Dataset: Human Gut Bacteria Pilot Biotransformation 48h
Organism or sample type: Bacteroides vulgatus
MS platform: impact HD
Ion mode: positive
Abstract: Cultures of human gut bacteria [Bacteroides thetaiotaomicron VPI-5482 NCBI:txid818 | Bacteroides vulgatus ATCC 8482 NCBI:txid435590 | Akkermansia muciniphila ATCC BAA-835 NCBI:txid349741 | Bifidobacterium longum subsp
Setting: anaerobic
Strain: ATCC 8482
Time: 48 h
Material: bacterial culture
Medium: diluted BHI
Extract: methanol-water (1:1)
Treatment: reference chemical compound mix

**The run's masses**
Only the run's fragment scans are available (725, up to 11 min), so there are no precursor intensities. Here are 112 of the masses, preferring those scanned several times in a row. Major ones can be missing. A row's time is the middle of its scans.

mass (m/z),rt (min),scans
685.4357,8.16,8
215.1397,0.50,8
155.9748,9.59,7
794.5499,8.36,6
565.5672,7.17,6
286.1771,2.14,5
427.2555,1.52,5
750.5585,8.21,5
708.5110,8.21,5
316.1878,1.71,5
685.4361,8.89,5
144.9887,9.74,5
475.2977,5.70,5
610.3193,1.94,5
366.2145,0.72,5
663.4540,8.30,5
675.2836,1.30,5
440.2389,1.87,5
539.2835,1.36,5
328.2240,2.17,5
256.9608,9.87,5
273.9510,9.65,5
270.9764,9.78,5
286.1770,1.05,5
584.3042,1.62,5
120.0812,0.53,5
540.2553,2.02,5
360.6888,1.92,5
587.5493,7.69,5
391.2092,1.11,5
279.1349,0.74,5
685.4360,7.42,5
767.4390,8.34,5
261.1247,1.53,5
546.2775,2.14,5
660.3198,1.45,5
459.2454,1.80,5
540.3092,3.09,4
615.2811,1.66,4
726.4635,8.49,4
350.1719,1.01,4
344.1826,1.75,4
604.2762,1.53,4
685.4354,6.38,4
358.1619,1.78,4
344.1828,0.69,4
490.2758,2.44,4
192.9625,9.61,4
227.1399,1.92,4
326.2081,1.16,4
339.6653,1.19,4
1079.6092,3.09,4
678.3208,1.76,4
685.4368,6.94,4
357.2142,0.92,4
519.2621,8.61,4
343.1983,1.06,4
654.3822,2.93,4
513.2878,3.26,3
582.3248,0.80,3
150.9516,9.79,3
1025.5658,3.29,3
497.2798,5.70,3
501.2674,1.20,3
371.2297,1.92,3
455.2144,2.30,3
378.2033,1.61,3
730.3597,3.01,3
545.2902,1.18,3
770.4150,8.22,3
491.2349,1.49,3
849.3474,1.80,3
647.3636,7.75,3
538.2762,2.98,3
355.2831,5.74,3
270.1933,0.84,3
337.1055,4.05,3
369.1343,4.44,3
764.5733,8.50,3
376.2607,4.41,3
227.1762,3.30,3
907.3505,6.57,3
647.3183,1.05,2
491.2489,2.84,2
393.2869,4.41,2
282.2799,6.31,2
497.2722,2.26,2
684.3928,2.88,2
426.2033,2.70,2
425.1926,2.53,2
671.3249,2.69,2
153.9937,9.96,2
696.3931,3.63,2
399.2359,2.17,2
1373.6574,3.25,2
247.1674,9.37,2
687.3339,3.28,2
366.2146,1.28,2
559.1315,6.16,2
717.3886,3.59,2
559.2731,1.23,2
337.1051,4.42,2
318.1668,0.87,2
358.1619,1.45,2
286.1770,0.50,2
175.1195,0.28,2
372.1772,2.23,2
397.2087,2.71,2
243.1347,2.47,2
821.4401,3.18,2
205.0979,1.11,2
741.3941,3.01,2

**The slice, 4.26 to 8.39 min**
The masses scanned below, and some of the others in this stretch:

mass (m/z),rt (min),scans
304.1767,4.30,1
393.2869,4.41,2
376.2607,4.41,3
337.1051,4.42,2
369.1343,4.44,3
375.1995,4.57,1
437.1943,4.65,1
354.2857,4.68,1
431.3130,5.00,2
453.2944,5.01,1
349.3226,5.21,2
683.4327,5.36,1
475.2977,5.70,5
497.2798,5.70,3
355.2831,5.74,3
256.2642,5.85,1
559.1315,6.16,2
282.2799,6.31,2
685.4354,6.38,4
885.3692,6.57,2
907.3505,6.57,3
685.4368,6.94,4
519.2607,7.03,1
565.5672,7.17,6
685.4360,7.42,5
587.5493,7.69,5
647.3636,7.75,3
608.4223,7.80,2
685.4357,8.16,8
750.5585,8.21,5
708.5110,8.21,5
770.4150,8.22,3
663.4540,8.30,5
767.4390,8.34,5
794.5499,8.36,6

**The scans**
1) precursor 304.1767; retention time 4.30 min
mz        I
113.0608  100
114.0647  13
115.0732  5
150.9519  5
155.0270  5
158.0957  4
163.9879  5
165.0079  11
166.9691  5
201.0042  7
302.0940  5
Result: Best ion formula, uncertain: C14H26NO6+.
Peaks:
113.0608: C6H9O2+

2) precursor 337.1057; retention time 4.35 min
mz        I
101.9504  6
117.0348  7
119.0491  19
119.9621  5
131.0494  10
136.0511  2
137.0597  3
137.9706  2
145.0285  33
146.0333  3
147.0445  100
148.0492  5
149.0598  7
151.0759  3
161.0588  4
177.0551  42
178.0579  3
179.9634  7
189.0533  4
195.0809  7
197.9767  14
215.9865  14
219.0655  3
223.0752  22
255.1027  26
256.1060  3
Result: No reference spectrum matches. Ranked ion formulas (unconfirmed): C18H18NaO5+, score 0.20.

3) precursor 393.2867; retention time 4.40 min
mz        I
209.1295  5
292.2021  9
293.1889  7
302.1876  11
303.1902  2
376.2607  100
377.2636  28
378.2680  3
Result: Tentatively CC(C)(C)C(=O)Nc1cc(NC(=O)C(C)(C)C)cc(NC(=O)C(C)(C)C)c1 (C21H33N3O3, [M+NH4]+).
Chance of each structure for C21H33N3O3 [M+NH4]+:
CC(C)(C)C(=O)Nc1cc(NC(=O)C(C)(C)C)cc(NC(=O)C(C)(C)C)c1, p=0.67
N-[3,5-bis(2-methylbutanoylamino)phenyl]-2-methylbutanamide, CCC(C)C(=O)Nc1cc(NC(=O)C(C)CC)cc(NC(=O)C(C)CC)c1, p=0.05
none of these, p=0.28
Peaks:
376.2607: C21H34N3O3+
302.1876: C19H26O3+•
293.1889: C16H25N2O3+
292.2021: C16H26N3O2+
209.1295: C11H17N2O2+

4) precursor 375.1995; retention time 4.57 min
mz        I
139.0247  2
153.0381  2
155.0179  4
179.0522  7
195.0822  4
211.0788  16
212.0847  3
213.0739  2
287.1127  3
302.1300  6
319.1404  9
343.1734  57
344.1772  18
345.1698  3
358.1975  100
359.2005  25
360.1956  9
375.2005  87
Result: Best ion formula, uncertain: C22H31O3S+.
Chance of each structure for C22H30O3S [M+H]+:
Cc1cc(S(=O)c2cc(C)c(O)c(C(C)(C)C)c2)cc(C(C)(C)C)c1O, p=0.24
Cc1cc(O)c(C(C)(C)C)cc1S(=O)c1cc(C(C)(C)C)c(O)cc1C, p=0.23
Cc1cc(O)cc(C(C)(C)C)c1S(=O)c1c(C)cc(O)cc1C(C)(C)C, p=0.04
none of these, p=0.49
Peaks:
375.2005: C22H31O3S+ precursor
358.1975: C22H30O2S+•
343.1734: C21H27O2S+
211.0788: C11H15O2S+

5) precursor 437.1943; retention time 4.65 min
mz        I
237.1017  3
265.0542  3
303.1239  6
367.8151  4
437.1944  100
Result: Best ion formula, uncertain: C24H30NaO6+.

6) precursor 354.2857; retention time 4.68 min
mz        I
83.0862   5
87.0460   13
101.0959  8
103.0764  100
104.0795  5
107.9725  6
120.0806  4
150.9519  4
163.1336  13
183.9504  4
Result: Best ion formula, uncertain: C17H40NO6+.
Chance of each structure for C17H36O6 [M+NH4]+:
CCCCOCCOCCOCOCCOCCOCCCC, p=0.45
CC(C)COCCOCCOCOCCOCCOCC(C)C, p=0.03
none of these, p=0.52
Peaks:
163.1336: C8H19O3+
103.0764: C5H11O2+
101.0959: C6H13O+
83.0862: C6H11+

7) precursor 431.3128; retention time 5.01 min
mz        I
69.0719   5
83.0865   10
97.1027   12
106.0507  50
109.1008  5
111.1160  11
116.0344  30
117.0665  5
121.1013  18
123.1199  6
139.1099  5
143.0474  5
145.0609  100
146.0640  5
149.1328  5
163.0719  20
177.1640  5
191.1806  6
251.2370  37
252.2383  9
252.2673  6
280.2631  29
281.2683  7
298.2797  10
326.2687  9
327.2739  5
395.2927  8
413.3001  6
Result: Tentatively N-3-hydroxy-13-methyl-hexadecanoyl glycyl-serine, CC(C)CCCCCCCCCCCC(O)CC(=O)NCC(=O)NC(CO)C(=O)O or a related isomer (C22H42N2O6, [M+H]+).
Peaks:
395.2927: C22H39N2O4+
326.2687: C19H36NO3+
280.2631: C18H34NO+
251.2370: C17H31O+
191.1806: C14H23+
177.1640: C13H21+
163.0719: C5H11N2O4+
149.1328: C11H17+
145.0609: C5H9N2O3+
121.1013: C9H13+
117.0665: C4H9N2O2+
116.0344: C4H6NO3+
109.1008: C8H13+
106.0507: C3H8NO3+
83.0865: C6H11+

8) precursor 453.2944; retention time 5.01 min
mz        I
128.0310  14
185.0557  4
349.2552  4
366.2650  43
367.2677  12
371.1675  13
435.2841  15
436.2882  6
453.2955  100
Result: Elutes with scan 7, and together they fit one molecule, C22H42N2O6, as [M+H]+ there and [M+Na]+ here. Tentatively N-3-hydroxy-13-methyl-hexadecanoyl glycyl-serine, CC(C)CCCCCCCCCCCC(O)CC(=O)NCC(=O)NC(CO)C(=O)O or a related isomer (C22H42N2O6, [M+Na]+). This ion alone may not settle the call.
Peaks:
453.2955: C22H42N2NaO6+ precursor
435.2841: C22H40N2NaO5+
185.0557: C7H9N2O4+

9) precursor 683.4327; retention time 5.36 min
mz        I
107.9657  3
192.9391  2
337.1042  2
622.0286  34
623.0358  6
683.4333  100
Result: Best ion formula, uncertain: C35H64NaO11+. This ion alone may not settle the call.

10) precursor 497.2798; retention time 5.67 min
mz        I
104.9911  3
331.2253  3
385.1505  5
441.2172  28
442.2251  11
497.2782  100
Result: Tentatively Cc1c(C)c(S(=O)(=O)NC(N)=NCCCC(N)C(=O)OC(C)(C)C)c(C)c2c1OC(C)(C)CC2 (C24H40N4O5S, [M+H]+). A better scan would help confirm this.
Chance of each structure for C24H40N4O5S [M+H]+:
Cc1c(C)c(S(=O)(=O)NC(N)=NCCCC(N)C(=O)OC(C)(C)C)c(C)c2c1OC(C)(C)CC2, p=0.62
none of these, p=0.38
Peaks:
497.2782: C24H41N4O5S+ precursor
442.2251: C20H34N4O5S+•
441.2172: C20H33N4O5S+
331.2253: C16H31N2O5+

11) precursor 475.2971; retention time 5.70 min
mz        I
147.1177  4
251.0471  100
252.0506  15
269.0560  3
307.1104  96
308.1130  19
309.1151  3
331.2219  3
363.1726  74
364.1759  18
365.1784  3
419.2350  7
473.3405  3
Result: Likely formula C28H43O4P ([M+H]+, ion C28H44O4P+). Class: Organic phosphoric acids and derivatives.
Peaks:
419.2350: C24H36O4P+
363.1726: C20H28O4P+
307.1104: C16H20O4P+
251.0471: C12H12O4P+
147.1177: C11H15+

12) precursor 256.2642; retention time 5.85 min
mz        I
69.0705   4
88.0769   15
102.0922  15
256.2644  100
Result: Likely formula C16H33NO ([M+H]+, ion C16H34NO+).
Chance of each structure for C16H33NO [M+H]+:
Palmitamide, CCCCCCCCCCCCCCCC(N)=O, p=0.32
N-tetradecylacetamide, CCCCCCCCCCCCCCNC(C)=O, p=0.10
N-(12-methyltridecyl)acetamide, CC(=O)NCCCCCCCCCCCC(C)C, p=0.06
N-methylpentadecanamide, CCCCCCCCCCCCCCC(=O)NC, p=0.04
none of these, p=0.48
Peaks:
256.2644: C16H34NO+ precursor
102.0922: C5H12NO+
88.0769: C4H10NO+
69.0705: C5H9+

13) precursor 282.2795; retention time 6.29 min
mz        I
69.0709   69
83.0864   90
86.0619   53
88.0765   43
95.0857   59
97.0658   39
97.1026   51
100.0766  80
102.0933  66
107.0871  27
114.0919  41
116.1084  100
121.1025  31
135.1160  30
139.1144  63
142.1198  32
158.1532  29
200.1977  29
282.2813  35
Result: Likely formula C18H35NO ([M+H]+, ion C18H36NO+).
Peaks:
282.2813: C18H36NO+ precursor
121.1025: C9H13+
116.1084: C6H14NO+
114.0919: C6H12NO+
100.0766: C5H10NO+
97.1026: C7H13+
97.0658: C6H9O+
95.0857: C7H11+
88.0765: C4H10NO+
83.0864: C6H11+
69.0709: C5H9+

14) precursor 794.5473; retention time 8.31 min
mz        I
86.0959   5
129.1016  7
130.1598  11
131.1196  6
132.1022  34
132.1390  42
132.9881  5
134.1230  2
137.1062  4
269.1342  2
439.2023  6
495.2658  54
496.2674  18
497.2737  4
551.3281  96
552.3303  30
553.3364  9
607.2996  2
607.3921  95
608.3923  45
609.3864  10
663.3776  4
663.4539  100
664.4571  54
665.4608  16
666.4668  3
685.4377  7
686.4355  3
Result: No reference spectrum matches. Formula: undetermined. Small ions: 132.1390 C7H18NO+, 130.1598 C8H20N+.

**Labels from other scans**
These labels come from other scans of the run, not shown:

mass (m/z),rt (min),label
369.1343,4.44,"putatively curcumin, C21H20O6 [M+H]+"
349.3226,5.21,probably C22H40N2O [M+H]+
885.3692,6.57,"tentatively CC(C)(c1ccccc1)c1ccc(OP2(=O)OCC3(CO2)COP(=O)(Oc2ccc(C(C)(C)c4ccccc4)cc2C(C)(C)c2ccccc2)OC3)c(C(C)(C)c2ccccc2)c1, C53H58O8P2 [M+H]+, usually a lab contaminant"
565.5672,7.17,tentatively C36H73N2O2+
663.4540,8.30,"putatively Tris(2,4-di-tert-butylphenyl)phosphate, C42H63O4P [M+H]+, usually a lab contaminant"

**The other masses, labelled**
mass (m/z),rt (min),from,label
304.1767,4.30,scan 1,tentatively C14H26NO6+
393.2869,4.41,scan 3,"tentatively CC(C)(C)C(=O)Nc1cc(NC(=O)C(C)(C)C)cc(NC(=O)C(C)(C)C)c1, C21H33N3O3 [M+NH4]+, usually a lab contaminant"
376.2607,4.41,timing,"probably [M+H]+ of the molecule that gives 393.2869 (C21H33N3O3), usually a lab contaminant"
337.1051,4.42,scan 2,no label
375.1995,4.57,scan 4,tentatively C22H31O3S+
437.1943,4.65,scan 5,tentatively C24H30NaO6+
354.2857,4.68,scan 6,tentatively C17H40NO6+
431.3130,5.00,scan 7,"tentatively N-3-hydroxy-13-methyl-hexadecanoyl glycyl-serine or an isomer, C22H42N2O6 [M+H]+"
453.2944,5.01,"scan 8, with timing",probably [M+Na]+ of the molecule that gives 431.3130 (C22H42N2O6)
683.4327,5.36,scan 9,tentatively C35H64NaO11+
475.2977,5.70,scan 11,probably C28H43O4P [M+H]+
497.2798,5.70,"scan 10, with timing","tentatively Cc1c(C)c(S(=O)(=O)NC(N)=NCCCC(N)C(=O)OC(C)(C)C)c(C)c2c1OC(C)(C)CC2, C24H40N4O5S [M+H]+, though it may just be [M+Na]+ of the molecule that gives 475.2977 (C28H43O4P)"
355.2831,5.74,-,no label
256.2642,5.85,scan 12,probably C16H33NO [M+H]+
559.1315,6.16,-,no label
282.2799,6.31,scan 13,probably C18H35NO [M+H]+
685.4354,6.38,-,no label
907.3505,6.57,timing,"probably [M+Na]+ of the molecule that gives 885.3692 (C53H58O8P2), usually a lab contaminant"
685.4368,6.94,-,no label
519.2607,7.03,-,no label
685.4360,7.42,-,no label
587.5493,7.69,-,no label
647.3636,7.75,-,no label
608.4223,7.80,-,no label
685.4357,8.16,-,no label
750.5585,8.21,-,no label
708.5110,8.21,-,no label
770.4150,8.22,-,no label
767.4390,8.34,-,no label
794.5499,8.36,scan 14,no label

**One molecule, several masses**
- At 4.41 min, 2 masses probably come from one molecule, tentatively CC(C)(C)C(=O)Nc1cc(NC(=O)C(C)(C)C)cc(NC(=O)C(C)(C)C)c1 (C21H33N3O3), usually a lab contaminant: 393.2869 [M+NH4]+ and 376.2607 [M+H]+.
- At 5.00 min, 2 masses probably come from one molecule, tentatively N-3-hydroxy-13-methyl-hexadecanoyl glycyl-serine or an isomer (C22H42N2O6): 431.3130 [M+H]+ and 453.2944 [M+Na]+.
- At 6.57 min, 2 masses probably come from one molecule, tentatively CC(C)(c1ccccc1)c1ccc(OP2(=O)OCC3(CO2)COP(=O)(Oc2ccc(C(C)(C)c4ccccc4)cc2C(C)(C)c2ccccc2)OC3)c(C(C)(C)c2ccccc2)c1 (C53H58O8P2), usually a lab contaminant: 885.3692 [M+H]+ and 907.3505 [M+Na]+.